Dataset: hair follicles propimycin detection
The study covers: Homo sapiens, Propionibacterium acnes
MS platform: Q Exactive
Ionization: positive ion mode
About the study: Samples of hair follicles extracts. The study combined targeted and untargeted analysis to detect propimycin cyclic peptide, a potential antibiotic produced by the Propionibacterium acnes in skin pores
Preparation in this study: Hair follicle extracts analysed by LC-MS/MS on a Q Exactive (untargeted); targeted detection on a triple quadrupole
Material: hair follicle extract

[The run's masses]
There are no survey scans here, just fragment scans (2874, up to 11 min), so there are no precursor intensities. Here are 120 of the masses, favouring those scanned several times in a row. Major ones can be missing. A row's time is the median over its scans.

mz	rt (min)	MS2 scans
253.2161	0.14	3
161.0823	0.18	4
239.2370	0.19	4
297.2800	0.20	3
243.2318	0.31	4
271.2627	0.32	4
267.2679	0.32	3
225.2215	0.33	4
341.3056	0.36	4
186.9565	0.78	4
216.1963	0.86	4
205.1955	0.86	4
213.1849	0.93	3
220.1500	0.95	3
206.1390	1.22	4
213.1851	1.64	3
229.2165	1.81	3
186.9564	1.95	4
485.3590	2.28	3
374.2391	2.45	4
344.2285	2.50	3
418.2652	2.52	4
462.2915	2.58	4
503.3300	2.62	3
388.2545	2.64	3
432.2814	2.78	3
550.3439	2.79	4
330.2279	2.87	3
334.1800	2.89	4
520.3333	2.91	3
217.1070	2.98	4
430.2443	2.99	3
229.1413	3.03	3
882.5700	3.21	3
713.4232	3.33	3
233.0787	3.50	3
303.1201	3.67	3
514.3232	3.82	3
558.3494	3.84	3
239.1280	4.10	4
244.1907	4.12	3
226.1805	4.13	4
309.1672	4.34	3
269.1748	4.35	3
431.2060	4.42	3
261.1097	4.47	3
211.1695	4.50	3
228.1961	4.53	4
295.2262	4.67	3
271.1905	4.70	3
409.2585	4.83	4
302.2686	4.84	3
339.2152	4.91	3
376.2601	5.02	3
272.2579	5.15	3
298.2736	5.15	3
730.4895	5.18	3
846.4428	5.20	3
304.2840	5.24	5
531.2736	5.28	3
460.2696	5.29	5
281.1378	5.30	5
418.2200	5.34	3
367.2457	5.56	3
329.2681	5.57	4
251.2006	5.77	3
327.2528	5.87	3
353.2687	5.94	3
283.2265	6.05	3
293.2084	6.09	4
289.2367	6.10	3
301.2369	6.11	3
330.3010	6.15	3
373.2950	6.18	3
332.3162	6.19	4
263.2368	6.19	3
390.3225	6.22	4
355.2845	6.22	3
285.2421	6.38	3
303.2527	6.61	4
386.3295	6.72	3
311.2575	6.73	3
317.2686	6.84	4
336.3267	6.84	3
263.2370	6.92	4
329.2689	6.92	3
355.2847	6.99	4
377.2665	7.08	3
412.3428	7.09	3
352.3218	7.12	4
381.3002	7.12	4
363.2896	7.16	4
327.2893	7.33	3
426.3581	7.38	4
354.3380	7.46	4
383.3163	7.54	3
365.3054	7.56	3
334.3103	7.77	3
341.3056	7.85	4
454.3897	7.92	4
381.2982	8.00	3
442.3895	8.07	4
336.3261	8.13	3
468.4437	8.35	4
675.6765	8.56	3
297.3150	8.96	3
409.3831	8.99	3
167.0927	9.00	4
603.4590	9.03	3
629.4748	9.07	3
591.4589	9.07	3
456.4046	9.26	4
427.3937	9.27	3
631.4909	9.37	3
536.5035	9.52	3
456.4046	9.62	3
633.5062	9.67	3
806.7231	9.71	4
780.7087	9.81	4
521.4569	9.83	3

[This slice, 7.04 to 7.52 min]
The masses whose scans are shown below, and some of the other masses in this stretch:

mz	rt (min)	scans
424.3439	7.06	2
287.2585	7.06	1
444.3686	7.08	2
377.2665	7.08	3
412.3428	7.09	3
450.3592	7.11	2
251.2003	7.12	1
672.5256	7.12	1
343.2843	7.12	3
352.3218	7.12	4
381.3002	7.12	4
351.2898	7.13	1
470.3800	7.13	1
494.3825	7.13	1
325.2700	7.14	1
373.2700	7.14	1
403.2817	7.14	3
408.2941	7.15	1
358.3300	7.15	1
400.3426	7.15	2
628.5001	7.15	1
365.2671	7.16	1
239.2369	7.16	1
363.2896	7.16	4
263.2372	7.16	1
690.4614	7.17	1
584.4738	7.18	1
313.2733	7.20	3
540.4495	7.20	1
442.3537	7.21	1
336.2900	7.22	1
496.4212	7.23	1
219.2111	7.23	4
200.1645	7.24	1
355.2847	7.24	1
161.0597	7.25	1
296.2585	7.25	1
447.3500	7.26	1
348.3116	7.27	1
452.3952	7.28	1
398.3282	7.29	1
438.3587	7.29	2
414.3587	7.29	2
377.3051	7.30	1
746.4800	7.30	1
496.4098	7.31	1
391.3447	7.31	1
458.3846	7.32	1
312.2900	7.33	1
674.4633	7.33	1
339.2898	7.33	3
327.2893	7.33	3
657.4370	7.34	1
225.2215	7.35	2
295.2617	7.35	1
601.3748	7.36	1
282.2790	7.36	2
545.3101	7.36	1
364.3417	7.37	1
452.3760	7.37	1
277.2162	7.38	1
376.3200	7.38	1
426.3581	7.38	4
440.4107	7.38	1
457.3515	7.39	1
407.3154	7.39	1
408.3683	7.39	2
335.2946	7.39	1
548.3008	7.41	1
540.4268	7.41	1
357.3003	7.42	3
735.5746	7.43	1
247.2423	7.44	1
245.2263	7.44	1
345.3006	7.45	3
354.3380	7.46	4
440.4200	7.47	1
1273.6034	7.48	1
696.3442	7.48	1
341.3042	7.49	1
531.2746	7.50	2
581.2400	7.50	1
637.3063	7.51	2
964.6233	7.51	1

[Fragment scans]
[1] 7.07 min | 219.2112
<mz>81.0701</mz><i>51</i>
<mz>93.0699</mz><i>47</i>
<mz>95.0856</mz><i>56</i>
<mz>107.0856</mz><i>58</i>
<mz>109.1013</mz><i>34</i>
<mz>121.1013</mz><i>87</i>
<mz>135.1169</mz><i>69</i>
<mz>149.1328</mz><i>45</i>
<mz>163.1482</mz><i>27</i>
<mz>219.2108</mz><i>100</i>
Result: Mass differences fit C4H8 to 163.1482. Small ions: 163.1482 C12H19+, 109.1013 C8H13+, 107.0856 C8H11+, 95.0856 C7H11+, 93.0699 C7H9+, 81.0701 C6H9+. No formula scored well. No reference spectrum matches.

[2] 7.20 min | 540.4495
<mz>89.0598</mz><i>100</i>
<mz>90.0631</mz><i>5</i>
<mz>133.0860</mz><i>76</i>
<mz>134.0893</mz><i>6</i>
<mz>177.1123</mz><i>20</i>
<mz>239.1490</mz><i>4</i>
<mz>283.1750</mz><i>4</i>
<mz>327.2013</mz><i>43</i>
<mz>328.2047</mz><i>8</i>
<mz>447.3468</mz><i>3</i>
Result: [M+NH4]+ of C28H58O8; a weak lead is CCCCCCCCCCCCCCOCCOCCOCCOCCOCCOCCOCCO or something close to it. Estimated probability 0.60. Class: Organooxygen compounds.
Peak assignments: 239.1490 = C10H23O6+; 283.1750 = C12H27O7+; 327.2013 = C14H31O8+

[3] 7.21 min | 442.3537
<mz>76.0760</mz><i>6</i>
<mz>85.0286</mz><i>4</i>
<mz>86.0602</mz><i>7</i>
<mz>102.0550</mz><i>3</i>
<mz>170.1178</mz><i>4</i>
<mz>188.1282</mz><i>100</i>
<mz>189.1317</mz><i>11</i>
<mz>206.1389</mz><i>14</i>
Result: Ion C25H48NO5+, likely [M+H]+ of C25H47NO5; structure open. Estimated probability 0.95. Class: Fatty Acyls.
Peak assignments: 76.0760 = C3H10NO+; 85.0286 = C4H5O2+; 86.0602 = C4H8NO+; 170.1178 = C9H16NO2+; 188.1282 = C9H18NO3+; 206.1389 = C9H20NO4+

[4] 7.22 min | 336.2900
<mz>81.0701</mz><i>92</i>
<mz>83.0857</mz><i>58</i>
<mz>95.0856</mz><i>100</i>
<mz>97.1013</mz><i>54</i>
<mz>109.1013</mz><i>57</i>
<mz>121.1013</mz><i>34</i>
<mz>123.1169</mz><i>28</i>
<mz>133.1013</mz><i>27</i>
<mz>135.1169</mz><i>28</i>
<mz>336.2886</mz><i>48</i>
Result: Candidate ion formulas, none certain: C21H38NO2+, score 0.85. If right, neutral C21H37NO2, [M+H]+. Assuming C21H38NO2+: assigned product ions: 133.1013 C10H13+, 109.1013 C8H13+, 97.1013 C7H13+, 95.0856 C7H11+, 83.0857 C6H11+, 81.0701 C6H9+. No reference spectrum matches.

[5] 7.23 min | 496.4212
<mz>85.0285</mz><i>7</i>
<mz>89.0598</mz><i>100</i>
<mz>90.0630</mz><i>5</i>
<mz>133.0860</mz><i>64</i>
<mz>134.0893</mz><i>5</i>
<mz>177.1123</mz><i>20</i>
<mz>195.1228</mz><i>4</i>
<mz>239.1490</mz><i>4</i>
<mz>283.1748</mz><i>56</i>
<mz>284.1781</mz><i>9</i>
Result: Ion C26H58NO7+, likely [M+NH4]+ of C26H54O7; structure open. Estimated probability 0.91. Class: Organooxygen compounds.
Peak assignments: 85.0285 = C4H5O2+; 195.1228 = C8H19O5+; 239.1490 = C10H23O6+; 283.1748 = C12H27O7+

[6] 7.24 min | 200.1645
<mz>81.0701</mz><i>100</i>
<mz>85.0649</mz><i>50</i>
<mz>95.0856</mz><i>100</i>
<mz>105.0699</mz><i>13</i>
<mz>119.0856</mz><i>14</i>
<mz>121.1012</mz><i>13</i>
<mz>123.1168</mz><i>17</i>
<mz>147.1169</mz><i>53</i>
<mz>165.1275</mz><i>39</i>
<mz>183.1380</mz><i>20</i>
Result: The ion is C11H22NO2+. Estimated probability 0.96.
Peak assignments: 81.0701 = C6H9+ (C5H13NO2 lost); 85.0649 = C5H9O+ (C6H13NO lost); 95.0856 = C7H11+ (C4H11NO2 lost); 105.0699 = C8H9+; 119.0856 = C9H11+; 147.1169 = C11H15+ (2 H2O + NH3 lost); 165.1275 = C11H17O+ (H2O + NH3 lost); 183.1380 = C11H19O2+ (NH3 lost)

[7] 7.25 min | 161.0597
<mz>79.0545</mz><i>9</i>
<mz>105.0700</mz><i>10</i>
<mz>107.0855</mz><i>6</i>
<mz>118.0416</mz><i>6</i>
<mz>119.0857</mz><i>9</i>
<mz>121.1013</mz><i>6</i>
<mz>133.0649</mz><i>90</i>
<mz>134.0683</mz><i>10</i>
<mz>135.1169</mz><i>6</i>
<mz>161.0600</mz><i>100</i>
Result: The ion is C10H9O2+. Estimated probability 0.99.
Peak assignments: 79.0545 = C6H7+ (C4H2O2 lost); 105.0700 = C8H9+ (C2O2 lost); 133.0649 = C9H9O+ (CO lost); 161.0600 = C10H9O2+ precursor

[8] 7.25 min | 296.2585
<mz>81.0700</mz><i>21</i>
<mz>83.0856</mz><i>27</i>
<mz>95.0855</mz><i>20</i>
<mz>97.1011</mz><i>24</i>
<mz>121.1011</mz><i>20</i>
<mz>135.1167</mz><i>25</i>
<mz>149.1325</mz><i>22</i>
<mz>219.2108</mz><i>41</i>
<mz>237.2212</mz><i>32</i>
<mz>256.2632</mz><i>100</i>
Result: Tentative composition C18H34NO2+. Estimated probability 0.74.
Peak assignments: 81.0700 = C6H9+; 83.0856 = C6H11+; 95.0855 = C7H11+; 97.1011 = C7H13+ (C11H21NO2 lost); 219.2108 = C16H27+ (C2H7NO2 lost); 237.2212 = C16H29O+ (C2H5NO lost)

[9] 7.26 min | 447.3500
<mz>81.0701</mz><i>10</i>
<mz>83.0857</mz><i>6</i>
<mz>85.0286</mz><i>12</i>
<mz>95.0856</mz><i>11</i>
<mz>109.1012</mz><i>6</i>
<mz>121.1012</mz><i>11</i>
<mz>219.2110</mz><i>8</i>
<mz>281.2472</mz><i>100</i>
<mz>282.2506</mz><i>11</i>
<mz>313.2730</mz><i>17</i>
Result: Small ions: 109.1012 C8H13+, 95.0856 C7H11+, 85.0286 C4H5O2+, 83.0857 C6H11+, 81.0701 C6H9+. Candidate ion formulas, none certain: C25H51O4S+, score 0.19. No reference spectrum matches.

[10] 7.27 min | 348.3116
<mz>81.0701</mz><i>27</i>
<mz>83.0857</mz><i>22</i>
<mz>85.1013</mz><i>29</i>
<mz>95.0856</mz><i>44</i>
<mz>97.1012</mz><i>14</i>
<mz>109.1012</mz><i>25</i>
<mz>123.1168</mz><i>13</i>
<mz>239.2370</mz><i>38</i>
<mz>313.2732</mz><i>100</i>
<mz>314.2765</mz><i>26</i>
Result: The ion is C19H42NO4+. Estimated probability 1.00. Class: Glycerolipids.
Peak assignments: 81.0701 = C6H9+; 83.0857 = C6H11+; 85.1013 = C6H13+; 95.0856 = C7H11+; 97.1012 = C7H13+; 109.1012 = C8H13+; 239.2370 = C16H31O+; 313.2732 = C19H37O3+ (H2O + NH3 lost)

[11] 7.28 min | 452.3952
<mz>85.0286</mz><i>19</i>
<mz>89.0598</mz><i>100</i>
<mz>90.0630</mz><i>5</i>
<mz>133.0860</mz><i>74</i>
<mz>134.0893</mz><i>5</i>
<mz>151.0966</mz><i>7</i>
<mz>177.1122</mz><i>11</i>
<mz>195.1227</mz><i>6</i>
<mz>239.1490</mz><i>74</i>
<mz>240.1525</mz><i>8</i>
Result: Likely CCCCCCCCCCCCCCOCCOCCOCCOCCOCCO or a close isomer (C24H50O6, [M+NH4]+). Estimated probability 0.73. Class: Organooxygen compounds.
Peak assignments: 85.0286 = C4H5O2+; 151.0966 = C6H15O4+; 195.1227 = C8H19O5+; 239.1490 = C10H23O6+

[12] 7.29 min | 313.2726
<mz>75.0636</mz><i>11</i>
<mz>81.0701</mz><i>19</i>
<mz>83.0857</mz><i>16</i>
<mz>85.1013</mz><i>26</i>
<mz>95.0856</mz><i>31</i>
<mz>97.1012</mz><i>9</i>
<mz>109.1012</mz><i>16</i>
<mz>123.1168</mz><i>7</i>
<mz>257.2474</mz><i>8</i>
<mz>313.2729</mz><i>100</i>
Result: Tentatively the lipid MG 16:0 (C19H38O4, [M+H-H2O]+). Estimated probability 0.52.
Peak assignments: 81.0701 = C6H9+; 83.0857 = C6H11+; 85.1013 = C6H13+; 95.0856 = C7H11+; 97.1012 = C7H13+; 109.1012 = C8H13+; 257.2474 = C16H33O2+ (C3H4O lost); 313.2729 = C19H37O3+ precursor

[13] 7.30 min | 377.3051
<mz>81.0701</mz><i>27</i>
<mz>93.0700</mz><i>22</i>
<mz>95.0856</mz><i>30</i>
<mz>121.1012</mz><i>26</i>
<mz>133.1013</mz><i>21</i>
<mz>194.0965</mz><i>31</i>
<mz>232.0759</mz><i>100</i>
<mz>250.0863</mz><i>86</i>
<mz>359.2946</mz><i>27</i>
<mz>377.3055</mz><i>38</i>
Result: Ion C24H41O3+, likely [M+H]+ of C24H40O3; structure open. Estimated probability 0.82.
Peak assignments: 81.0701 = C6H9+; 93.0700 = C7H9+; 95.0856 = C7H11+; 133.1013 = C10H13+; 359.2946 = C24H39O2+ (H2O lost); 377.3055 = C24H41O3+ precursor

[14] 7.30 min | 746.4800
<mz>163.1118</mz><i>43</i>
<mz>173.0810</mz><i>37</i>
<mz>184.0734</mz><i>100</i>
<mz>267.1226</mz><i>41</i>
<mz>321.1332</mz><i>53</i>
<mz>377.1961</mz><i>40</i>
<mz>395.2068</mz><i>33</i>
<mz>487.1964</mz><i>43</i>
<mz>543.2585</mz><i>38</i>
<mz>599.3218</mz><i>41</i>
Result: Level 3: PC 34:8 | C42H68NO8P | [M+H]+.
Peak assignments: 163.1118 = C11H15O+; 173.0810 = C8H13O4+; 184.0734 = C5H15NO4P+; 267.1226 = C14H19O5+

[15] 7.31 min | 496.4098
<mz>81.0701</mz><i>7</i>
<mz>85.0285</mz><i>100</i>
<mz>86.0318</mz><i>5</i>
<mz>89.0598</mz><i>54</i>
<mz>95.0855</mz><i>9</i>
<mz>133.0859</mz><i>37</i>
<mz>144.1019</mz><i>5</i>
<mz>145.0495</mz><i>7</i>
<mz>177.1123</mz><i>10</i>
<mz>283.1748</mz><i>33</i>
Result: Small ions: 95.0855 C7H11+, 89.0598 C4H9O2+, 85.0285 C4H5O2+, 81.0701 C6H9+. Often a marker: 89.0598 (polyethylene glycol unit); isomers are possible. No formula scored well. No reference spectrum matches.

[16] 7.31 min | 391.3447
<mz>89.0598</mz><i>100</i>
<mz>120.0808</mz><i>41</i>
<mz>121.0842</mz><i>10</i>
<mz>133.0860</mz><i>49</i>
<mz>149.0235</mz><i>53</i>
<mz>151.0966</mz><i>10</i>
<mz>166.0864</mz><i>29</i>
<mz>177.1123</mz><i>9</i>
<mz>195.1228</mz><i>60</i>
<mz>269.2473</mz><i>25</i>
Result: Small ions: 120.0808 C8H10N+, 89.0598 C4H9O2+. Often a marker: 120.0808 (phenylalanine immonium), 89.0598 (polyethylene glycol unit); isomers are possible. No formula scored well. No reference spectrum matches.

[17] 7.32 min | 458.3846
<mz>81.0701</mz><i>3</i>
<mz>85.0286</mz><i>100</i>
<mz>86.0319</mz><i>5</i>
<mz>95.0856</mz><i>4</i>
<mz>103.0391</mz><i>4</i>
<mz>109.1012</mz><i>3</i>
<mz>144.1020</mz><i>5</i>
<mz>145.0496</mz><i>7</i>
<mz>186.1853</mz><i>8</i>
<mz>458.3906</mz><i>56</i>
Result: Level 3: CAR 19:0;O | C26H51NO5 | [M+H]+.
Peak assignments: 85.0286 = C4H5O2+; 144.1020 = C7H14NO2+; 145.0496 = C6H9O4+; 186.1853 = C11H24NO+

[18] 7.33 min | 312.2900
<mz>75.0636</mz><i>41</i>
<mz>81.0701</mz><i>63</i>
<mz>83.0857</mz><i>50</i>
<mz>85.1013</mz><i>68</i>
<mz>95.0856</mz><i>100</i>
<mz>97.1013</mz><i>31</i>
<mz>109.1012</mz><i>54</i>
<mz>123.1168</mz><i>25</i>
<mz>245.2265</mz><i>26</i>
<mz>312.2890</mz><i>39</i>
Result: The ion is C19H38NO2+. Estimated probability 0.99.
Peak assignments: 81.0701 = C6H9+; 83.0857 = C6H11+; 85.1013 = C6H13+; 95.0856 = C7H11+; 97.1013 = C7H13+; 109.1012 = C8H13+; 245.2265 = C18H29+; 312.2890 = C19H38NO2+ precursor

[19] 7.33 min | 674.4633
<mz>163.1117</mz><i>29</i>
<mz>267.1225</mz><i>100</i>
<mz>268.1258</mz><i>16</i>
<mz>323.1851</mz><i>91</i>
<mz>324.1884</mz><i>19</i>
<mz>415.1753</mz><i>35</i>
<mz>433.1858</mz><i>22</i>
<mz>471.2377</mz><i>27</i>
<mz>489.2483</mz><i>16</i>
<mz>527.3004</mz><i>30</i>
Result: [M+NH4]+ of C39H60O8, probably CC(C)(C)c1cc(CCC(=O)OCC(CO)(CO)COC(=O)CCc2cc(C(C)(C)C)c(O)c(C(C)(C)C)c2)cc(C(C)(C)C)c1O. Estimated probability 0.76. Class: Benzene and substituted derivatives.
Ranked candidates for C39H60O8 [M+NH4]+: CC(C)(C)c1cc(CCC(=O)OCC(CO)(CO)COC(=O)CCc2cc(C(C)(C)C)c(O)c(C(C)(C)C)c2)cc(C(C)(C)C)c1O 0.76; something else 0.24
Peak assignments: 163.1117 = C11H15O+; 267.1225 = C14H19O5+; 323.1851 = C18H27O5+; 433.1858 = C23H29O8+; 489.2483 = C27H37O8+ (C12H27N lost)

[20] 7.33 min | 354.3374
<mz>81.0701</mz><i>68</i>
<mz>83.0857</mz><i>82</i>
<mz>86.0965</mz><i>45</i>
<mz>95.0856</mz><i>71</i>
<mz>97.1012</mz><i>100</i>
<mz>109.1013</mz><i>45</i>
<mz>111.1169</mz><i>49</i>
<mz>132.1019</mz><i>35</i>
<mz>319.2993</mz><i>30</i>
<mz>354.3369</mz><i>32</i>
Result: The ion is C22H44NO2+. Estimated probability 0.96.
Peak assignments: 81.0701 = C6H9+; 83.0857 = C6H11+; 86.0965 = C5H12N+; 95.0856 = C7H11+; 97.1012 = C7H13+; 109.1013 = C8H13+; 111.1169 = C8H15+; 132.1019 = C6H14NO2+; 319.2993 = C22H39O+ (H2O + NH3 lost); 354.3369 = C22H44NO2+ precursor

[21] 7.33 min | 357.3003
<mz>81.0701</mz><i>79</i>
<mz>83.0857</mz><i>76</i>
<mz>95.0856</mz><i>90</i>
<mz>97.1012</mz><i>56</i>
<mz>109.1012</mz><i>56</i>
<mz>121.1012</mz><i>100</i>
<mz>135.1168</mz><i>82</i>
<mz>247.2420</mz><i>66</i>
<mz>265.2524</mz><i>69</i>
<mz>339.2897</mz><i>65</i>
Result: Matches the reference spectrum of MG 18:1: C21H40O4, ion [M+H]+. Belongs to monoacylglycerol.
Peak assignments: 81.0701 = C6H9+; 83.0857 = C6H11+; 95.0856 = C7H11+; 97.1012 = C7H13+; 109.1012 = C8H13+; 247.2420 = C18H31+; 265.2524 = C18H33O+ (C3H8O3 lost); 339.2897 = C21H39O3+ (H2O lost)

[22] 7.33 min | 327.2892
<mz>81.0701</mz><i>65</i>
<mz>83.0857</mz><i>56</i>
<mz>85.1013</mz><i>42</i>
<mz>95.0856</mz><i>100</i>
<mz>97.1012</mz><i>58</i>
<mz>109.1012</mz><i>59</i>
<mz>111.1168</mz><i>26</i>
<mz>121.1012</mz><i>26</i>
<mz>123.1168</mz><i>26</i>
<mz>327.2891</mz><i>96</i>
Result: The ion is C20H39O3+. Estimated probability 0.99.
Peak assignments: 81.0701 = C6H9+; 83.0857 = C6H11+; 85.1013 = C6H13+; 95.0856 = C7H11+; 97.1012 = C7H13+; 109.1012 = C8H13+; 111.1168 = C8H15+; 327.2891 = C20H39O3+ precursor

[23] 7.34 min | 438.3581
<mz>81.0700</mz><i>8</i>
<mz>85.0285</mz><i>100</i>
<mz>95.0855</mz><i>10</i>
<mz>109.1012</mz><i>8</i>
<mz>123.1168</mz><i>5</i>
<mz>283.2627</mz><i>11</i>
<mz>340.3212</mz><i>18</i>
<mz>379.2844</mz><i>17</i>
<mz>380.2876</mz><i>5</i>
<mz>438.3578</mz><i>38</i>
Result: acylcarnitine; CAR 19:2; C26H47NO4; [M+H]+.
Peak assignments: 81.0700 = C6H9+; 85.0285 = C4H5O2+; 95.0855 = C7H11+; 109.1012 = C8H13+; 283.2627 = C18H35O2+ (C8H13NO2 lost); 340.3212 = C21H42NO2+ (C5H6O2 lost); 379.2844 = C23H39O4+ (C3H9N lost); 438.3578 = C26H48NO4+ precursor

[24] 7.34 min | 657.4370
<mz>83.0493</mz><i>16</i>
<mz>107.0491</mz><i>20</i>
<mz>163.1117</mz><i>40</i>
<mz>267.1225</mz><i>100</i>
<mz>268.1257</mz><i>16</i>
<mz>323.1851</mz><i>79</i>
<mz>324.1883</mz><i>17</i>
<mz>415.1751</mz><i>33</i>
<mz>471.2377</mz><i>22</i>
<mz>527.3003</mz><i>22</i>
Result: Appears at about the same time as scan 19, and the two masses fit one molecule, C39H60O8, as [M+NH4]+ there and [M+H]+ here. [M+H]+ of C39H60O8; best candidate, uncertain: CC(C)(C)c1cc(CCC(=O)OCC(CO)(CO)COC(=O)CCc2cc(C(C)(C)C)c(O)c(C(C)(C)C)c2)cc(C(C)(C)C)c1O. Estimated probability 0.63. Class: Benzene and substituted derivatives.
Ranked candidates for C39H60O8 [M+H]+: CC(C)(C)c1cc(CCC(=O)OCC(CO)(CO)COC(=O)CCc2cc(C(C)(C)C)c(O)c(C(C)(C)C)c2)cc(C(C)(C)C)c1O 0.63; CC(C)(C)c1cc(CCC(=O)OCC(C)(COC(=O)CCc2cc(C(C)(C)C)c(O)c(C(C)(C)C)c2)C(O)O)cc(C(C)(C)C)c1O 0.07; something else 0.30
Peak assignments: 83.0493 = C5H7O+; 107.0491 = C7H7O+; 163.1117 = C11H15O+; 267.1225 = C14H19O5+; 323.1851 = C18H27O5+; 415.1751 = C23H27O7+; 471.2377 = C27H35O7+ (C12H26O lost); 527.3003 = C31H43O7+ (C8H18O lost)

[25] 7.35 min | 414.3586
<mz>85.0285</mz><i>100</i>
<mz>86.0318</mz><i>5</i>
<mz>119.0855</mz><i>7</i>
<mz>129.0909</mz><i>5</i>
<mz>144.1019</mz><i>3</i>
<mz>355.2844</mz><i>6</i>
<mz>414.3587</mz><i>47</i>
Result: acylcarnitine; CAR 17:0; C24H47NO4; [M+H]+. Branching and the place of the chain on the backbone are not determined.
Peak assignments: 85.0285 = C4H5O2+; 119.0855 = C9H11+; 129.0909 = C7H13O2+; 355.2844 = C21H39O4+ (C3H9N lost); 414.3587 = C24H48NO4+ precursor

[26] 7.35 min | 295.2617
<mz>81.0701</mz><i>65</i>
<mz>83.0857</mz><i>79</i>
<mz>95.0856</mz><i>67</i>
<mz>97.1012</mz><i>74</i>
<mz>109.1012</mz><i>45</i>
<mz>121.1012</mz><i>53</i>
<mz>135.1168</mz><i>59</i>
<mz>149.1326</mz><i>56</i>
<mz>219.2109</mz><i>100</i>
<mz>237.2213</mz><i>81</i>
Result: Tentative composition C19H35O2+. A better scan would help confirm this. Estimated probability 0.86.
Peak assignments: 81.0701 = C6H9+; 83.0857 = C6H11+; 95.0856 = C7H11+; 97.1012 = C7H13+ (C12H22O2 lost); 109.1012 = C8H13+ (C11H22O2 lost); 219.2109 = C16H27+ (C3H8O2 lost); 237.2213 = C16H29O+ (C3H6O lost)

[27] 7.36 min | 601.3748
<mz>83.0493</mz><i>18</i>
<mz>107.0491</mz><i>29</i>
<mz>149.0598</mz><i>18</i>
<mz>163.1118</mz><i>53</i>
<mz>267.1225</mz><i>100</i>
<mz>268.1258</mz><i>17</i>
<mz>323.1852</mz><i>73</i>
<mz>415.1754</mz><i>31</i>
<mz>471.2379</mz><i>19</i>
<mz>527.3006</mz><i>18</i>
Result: Tentative composition C35H53O8+. Estimated probability 0.63.
Ranked candidates for C35H52O8 [M+H]+: CC(C)(C)c1cc(CCC(=O)OCC(CO)(CO)COC(=O)CCc2cc(C(C)(C)C)c(O)c(C(C)(C)C)c2)ccc1O (in silico) 0.16; something else 0.84
Peak assignments: 83.0493 = C5H7O+; 107.0491 = C7H7O+; 149.0598 = C9H9O2+; 163.1118 = C11H15O+; 267.1225 = C14H19O5+; 323.1852 = C18H27O5+; 415.1754 = C23H27O7+ (C12H26O lost); 471.2379 = C27H35O7+ (C8H18O lost); 527.3006 = C31H43O7+ (C4H10O lost)

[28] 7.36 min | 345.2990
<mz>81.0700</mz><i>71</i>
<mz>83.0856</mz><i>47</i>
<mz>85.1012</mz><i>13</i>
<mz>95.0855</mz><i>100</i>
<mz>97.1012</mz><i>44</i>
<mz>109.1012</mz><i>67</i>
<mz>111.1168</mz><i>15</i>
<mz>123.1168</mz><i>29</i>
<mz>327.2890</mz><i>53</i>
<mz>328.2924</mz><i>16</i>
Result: Tentatively the lipid MG 17:0 (C20H40O4, [M+H]+). A better scan would help confirm this. Estimated probability 0.66.
Peak assignments: 81.0700 = C6H9+; 83.0856 = C6H11+; 85.1012 = C6H13+; 95.0855 = C7H11+; 97.1012 = C7H13+; 109.1012 = C8H13+; 111.1168 = C8H15+; 327.2890 = C20H39O3+ (H2O lost)

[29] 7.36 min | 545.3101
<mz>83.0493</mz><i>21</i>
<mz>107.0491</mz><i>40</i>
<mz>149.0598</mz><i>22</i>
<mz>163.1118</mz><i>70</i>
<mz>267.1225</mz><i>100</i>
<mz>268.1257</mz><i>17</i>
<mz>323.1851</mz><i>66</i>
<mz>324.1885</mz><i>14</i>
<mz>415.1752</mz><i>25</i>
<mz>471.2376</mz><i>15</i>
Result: [M+H]+ of C31H44O8, probably CC(C)(C)c1cc(CCC(=O)OCC(CO)(CO)COC(=O)CCc2ccc(O)c(C(C)(C)C)c2)ccc1O. Estimated probability 0.71. Class: Benzene and substituted derivatives.
Ranked candidates for C31H44O8 [M+H]+: CC(C)(C)c1cc(CCC(=O)OCC(CO)(CO)COC(=O)CCc2ccc(O)c(C(C)(C)C)c2)ccc1O 0.71; something else 0.29
Peak assignments: 83.0493 = C5H7O+; 107.0491 = C7H7O+ hydroxybenzyl; 149.0598 = C9H9O2+; 163.1118 = C11H15O+ (piece *Cc1ccc(O)c(C(C)(C)C)c1); 267.1225 = C14H19O5+; 323.1851 = C18H27O5+ (piece *CC(CO)(CO)COC(=O)CCc1ccc(O)c(C(C)(C)C)c1); 415.1752 = C23H27O7+ (C8H18O lost); 471.2376 = C27H35O7+ (C4H10O lost)

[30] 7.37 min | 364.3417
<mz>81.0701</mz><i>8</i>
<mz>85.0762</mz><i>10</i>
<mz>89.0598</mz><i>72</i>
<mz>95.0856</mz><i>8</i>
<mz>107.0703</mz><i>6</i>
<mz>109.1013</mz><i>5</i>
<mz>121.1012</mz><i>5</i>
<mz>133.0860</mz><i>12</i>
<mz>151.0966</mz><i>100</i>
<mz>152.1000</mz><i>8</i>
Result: Ion C20H46NO4+, likely [M+NH4]+ of C20H42O4; structure open. Estimated probability 0.92. Class: Organooxygen compounds.
Ranked candidates for C20H42O4 [M+NH4]+: 2-[2-(2-tetradecoxyethoxy)ethoxy]ethanol, CCCCCCCCCCCCCCOCCOCCOCCO 0.59; something else 0.41
Peak assignments: 81.0701 = C6H9+; 95.0856 = C7H11+; 107.0703 = C4H11O3+; 109.1013 = C8H13+; 151.0966 = C6H15O4+

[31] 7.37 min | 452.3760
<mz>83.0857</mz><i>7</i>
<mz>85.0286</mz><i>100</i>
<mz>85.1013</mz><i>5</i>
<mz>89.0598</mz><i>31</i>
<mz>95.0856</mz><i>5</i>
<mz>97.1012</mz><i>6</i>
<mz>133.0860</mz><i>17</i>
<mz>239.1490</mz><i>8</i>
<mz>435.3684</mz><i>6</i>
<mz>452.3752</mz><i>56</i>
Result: The ion is C27H50NO4+. Estimated probability 1.00. Class: Fatty Acyls.
Peak assignments: 83.0857 = C6H11+; 85.0286 = C4H5O2+; 85.1013 = C6H13+; 95.0856 = C7H11+; 97.1012 = C7H13+; 452.3752 = C27H50NO4+ precursor

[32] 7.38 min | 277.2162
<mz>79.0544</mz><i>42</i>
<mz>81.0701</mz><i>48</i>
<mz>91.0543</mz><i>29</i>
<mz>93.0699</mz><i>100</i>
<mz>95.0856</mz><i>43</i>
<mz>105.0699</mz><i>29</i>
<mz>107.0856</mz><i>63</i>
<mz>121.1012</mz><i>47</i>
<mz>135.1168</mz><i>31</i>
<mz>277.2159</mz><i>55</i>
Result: The ion is C18H29O2+. Estimated probability 1.00.
Peak assignments: 79.0544 = C6H7+ (C12H22O2 lost); 81.0701 = C6H9+ (C12H20O2 lost); 91.0543 = C7H7+ (C11H22O2 lost); 93.0699 = C7H9+ (C11H20O2 lost); 95.0856 = C7H11+ (C11H18O2 lost); 105.0699 = C8H9+ (C10H20O2 lost); 107.0856 = C8H11+ (C10H18O2 lost); 277.2159 = C18H29O2+ precursor

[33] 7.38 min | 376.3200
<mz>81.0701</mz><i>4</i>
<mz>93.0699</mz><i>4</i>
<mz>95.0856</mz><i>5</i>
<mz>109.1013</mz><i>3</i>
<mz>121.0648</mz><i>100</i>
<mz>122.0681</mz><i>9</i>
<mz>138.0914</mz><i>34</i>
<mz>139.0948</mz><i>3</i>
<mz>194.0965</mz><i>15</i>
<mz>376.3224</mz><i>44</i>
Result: Likely N-[2-(4-hydroxyphenyl)ethyl]hexadecanamide, CCCCCCCCCCCCCCCC(=O)NCCc1ccc(O)cc1 or a close isomer (C24H41NO2, [M+H]+). Estimated probability 0.82. Class: Phenols.
Ranked candidates for C24H41NO2 [M+H]+: N-[2-(4-hydroxyphenyl)ethyl]hexadecanamide, CCCCCCCCCCCCCCCC(=O)NCCc1ccc(O)cc1 0.47; something else 0.53
Peak assignments: 81.0701 = C6H9+; 95.0856 = C7H11+; 121.0648 = C8H9O+; 138.0914 = C8H12NO+; 376.3224 = C24H42NO2+ precursor

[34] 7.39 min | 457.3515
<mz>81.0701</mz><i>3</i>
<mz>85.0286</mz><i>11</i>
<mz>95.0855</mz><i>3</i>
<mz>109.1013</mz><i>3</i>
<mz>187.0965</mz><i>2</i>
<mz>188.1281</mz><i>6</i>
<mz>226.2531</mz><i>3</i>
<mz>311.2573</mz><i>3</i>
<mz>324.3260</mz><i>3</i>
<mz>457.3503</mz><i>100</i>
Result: Small ions: 109.1013 C8H13+, 95.0855 C7H11+, 85.0286 C4H5O2+, 81.0701 C6H9+. No formula scored well. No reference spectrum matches.

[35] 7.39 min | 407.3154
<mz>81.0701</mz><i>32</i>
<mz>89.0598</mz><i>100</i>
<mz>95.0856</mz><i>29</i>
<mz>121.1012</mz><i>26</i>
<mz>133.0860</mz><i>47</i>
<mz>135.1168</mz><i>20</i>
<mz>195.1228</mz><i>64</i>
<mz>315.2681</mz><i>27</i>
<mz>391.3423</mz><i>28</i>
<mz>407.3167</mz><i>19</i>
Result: Probably MG 22:4, C25H42O4, as [M+H]+. Estimated probability 0.79.
Peak assignments: 81.0701 = C6H9+; 95.0856 = C7H11+; 315.2681 = C22H35O+ (C3H8O3 lost); 407.3167 = C25H43O4+ precursor

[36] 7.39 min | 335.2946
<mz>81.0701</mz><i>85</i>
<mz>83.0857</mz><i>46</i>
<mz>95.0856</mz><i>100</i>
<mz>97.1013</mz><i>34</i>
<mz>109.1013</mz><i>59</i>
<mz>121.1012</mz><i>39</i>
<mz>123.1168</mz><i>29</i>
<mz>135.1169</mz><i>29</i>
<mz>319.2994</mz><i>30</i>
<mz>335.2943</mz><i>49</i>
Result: The ion is C22H39O2+. Estimated probability 1.00.
Peak assignments: 81.0701 = C6H9+; 83.0857 = C6H11+; 95.0856 = C7H11+; 97.1013 = C7H13+; 109.1013 = C8H13+; 335.2943 = C22H39O2+ precursor

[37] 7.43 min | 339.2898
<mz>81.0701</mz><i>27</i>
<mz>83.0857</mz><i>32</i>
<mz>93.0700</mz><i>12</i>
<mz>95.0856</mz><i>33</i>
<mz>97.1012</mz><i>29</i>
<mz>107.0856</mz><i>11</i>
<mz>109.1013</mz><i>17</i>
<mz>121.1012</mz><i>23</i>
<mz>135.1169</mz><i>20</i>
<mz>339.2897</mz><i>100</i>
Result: The ion is C21H39O3+. Estimated probability 1.00. Class: Glycerolipids.
Peak assignments: 81.0701 = C6H9+; 83.0857 = C6H11+; 93.0700 = C7H9+; 95.0856 = C7H11+; 97.1012 = C7H13+; 107.0856 = C8H11+; 109.1013 = C8H13+; 339.2897 = C21H39O3+ precursor

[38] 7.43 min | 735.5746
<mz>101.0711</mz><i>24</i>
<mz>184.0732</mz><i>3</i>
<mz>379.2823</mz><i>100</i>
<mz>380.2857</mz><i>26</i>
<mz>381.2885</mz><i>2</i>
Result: Comes out with scan 21, and the two masses fit one molecule, C21H40O4, as [M+H]+ there and [2M+Na]+ here. That would make the ion C42H80NaO8+.

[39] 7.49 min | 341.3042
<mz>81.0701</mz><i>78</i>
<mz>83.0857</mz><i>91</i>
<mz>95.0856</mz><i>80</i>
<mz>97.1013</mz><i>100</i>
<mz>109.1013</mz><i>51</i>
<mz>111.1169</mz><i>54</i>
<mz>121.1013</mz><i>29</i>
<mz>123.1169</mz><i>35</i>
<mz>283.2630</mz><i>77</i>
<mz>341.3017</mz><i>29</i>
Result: Tentatively the lipid MG 18:0 (C21H42O4, [M+H-H2O]+). Estimated probability 0.56.
Peak assignments: 81.0701 = C6H9+; 83.0857 = C6H11+; 95.0856 = C7H11+; 97.1013 = C7H13+; 109.1013 = C8H13+; 111.1169 = C8H15+; 283.2630 = C18H35O2+ (C3H6O lost); 341.3017 = C21H41O3+ precursor

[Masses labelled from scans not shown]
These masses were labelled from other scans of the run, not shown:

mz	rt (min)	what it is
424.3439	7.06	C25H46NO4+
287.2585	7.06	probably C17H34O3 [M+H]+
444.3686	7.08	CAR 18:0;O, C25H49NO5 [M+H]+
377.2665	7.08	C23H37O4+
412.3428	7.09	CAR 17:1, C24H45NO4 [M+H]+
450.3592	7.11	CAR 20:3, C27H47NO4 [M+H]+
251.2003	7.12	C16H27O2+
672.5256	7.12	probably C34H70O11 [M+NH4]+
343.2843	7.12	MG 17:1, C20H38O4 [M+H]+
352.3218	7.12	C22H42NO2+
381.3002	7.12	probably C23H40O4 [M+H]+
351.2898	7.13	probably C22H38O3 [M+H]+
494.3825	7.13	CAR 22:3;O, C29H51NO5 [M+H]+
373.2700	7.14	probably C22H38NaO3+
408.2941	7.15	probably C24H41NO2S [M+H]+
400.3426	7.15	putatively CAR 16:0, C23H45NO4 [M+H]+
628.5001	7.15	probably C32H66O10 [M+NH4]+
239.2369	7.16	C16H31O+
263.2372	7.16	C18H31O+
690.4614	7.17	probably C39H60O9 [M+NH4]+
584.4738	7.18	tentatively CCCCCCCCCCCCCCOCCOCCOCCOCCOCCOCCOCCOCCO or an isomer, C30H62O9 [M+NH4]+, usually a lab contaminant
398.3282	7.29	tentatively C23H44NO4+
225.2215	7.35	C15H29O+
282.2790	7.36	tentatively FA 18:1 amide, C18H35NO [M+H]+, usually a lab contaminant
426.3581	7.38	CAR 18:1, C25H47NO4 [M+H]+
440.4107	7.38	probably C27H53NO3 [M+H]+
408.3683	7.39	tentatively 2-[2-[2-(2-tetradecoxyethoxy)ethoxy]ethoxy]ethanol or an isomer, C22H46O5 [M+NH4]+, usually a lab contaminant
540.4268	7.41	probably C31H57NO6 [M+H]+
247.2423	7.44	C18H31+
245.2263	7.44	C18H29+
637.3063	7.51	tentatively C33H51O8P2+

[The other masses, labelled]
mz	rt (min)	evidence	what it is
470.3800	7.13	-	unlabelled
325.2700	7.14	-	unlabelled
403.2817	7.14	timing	probably [M+Na]+ of the molecule that gives 381.3002 (C23H40O4)
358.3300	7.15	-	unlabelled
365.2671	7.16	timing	probably [M+Na]+ of the molecule that gives 343.2843 (MG 17:1)
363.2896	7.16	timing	probably [M+H-H2O]+ of the molecule that gives 381.3002 (C23H40O4)
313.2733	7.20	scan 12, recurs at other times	tentatively MG 16:0, C19H38O4 [M+H-H2O]+ (perhaps background, or a peak's tail)
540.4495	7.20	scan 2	tentatively CCCCCCCCCCCCCCOCCOCCOCCOCCOCCOCCOCCO or an isomer, C28H58O8 [M+NH4]+, usually a lab contaminant
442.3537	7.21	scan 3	probably C25H47NO5 [M+H]+
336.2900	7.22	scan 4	unlabelled
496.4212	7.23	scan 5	probably C26H54O7 [M+NH4]+
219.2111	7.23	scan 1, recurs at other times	unlabelled (perhaps background, or a peak's tail)
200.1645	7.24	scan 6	C11H22NO2+
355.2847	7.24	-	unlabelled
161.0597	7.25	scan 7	C10H9O2+
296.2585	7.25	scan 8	tentatively C18H34NO2+
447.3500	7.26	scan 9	unlabelled
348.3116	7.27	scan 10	C19H42NO4+
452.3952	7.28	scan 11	likely CCCCCCCCCCCCCCOCCOCCOCCOCCOCCO or an isomer, C24H50O6 [M+NH4]+, usually a lab contaminant
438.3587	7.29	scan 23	CAR 19:2, C26H47NO4 [M+H]+
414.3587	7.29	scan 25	CAR 17:0, C24H47NO4 [M+H]+
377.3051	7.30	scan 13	probably C24H40O3 [M+H]+
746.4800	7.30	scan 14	PC 34:8, C42H68NO8P [M+H]+
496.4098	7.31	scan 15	unlabelled
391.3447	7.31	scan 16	unlabelled
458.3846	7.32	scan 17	CAR 19:0;O, C26H51NO5 [M+H]+
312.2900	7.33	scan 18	C19H38NO2+
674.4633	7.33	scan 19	likely CC(C)(C)c1cc(CCC(=O)OCC(CO)(CO)COC(=O)CCc2cc(C(C)(C)C)c(O)c(C(C)(C)C)c2)cc(C(C)(C)C)c1O, C39H60O8 [M+NH4]+, usually a lab contaminant
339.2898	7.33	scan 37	C21H39O3+
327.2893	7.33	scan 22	C20H39O3+
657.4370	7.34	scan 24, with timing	probably [M+H]+ of the molecule that gives 674.4633 (C39H60O8), usually a lab contaminant
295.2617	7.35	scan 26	tentatively C19H35O2+
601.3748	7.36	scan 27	tentatively C35H53O8+
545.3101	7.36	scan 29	likely CC(C)(C)c1cc(CCC(=O)OCC(CO)(CO)COC(=O)CCc2ccc(O)c(C(C)(C)C)c2)ccc1O, C31H44O8 [M+H]+, usually a lab contaminant
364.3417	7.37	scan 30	probably C20H42O4 [M+NH4]+
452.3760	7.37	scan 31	C27H50NO4+
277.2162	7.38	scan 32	C18H29O2+
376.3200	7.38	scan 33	likely N-[2-(4-hydroxyphenyl)ethyl]hexadecanamide or an isomer, C24H41NO2 [M+H]+
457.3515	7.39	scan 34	unlabelled
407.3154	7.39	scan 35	likely MG 22:4, C25H42O4 [M+H]+
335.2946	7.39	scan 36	C22H39O2+
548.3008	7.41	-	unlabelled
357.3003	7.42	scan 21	putatively MG 18:1, C21H40O4 [M+H]+
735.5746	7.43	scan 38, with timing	probably [2M+Na]+ of the molecule that gives 357.3003 (putatively MG 18:1)
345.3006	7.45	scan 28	tentatively MG 17:0, C20H40O4 [M+H]+
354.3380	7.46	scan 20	C22H44NO2+
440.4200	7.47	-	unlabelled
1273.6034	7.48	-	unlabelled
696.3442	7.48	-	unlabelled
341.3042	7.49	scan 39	tentatively MG 18:0, C21H42O4 [M+H-H2O]+
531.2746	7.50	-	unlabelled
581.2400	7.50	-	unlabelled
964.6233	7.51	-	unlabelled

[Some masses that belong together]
- At 7.12 min, 2 masses probably come from one molecule, MG 17:1 (C20H38O4): 343.2843 [M+H]+ and 365.2671 [M+Na]+.
- At 7.12 min, 3 masses probably come from one molecule, C23H40O4: 381.3002 [M+H]+, 403.2817 [M+Na]+ and 363.2896 [M+H-H2O]+.
- At 7.33 min, 2 masses probably come from one molecule, likely CC(C)(C)c1cc(CCC(=O)OCC(CO)(CO)COC(=O)CCc2cc(C(C)(C)C)c(O)c(C(C)(C)C)c2)cc(C(C)(C)C)c1O (C39H60O8), usually a lab contaminant: 674.4633 [M+NH4]+ and 657.4370 [M+H]+.
- At 7.42 min, 2 masses probably come from one molecule, putatively MG 18:1 (C21H40O4): 357.3003 [M+H]+ and 735.5746 [2M+Na]+.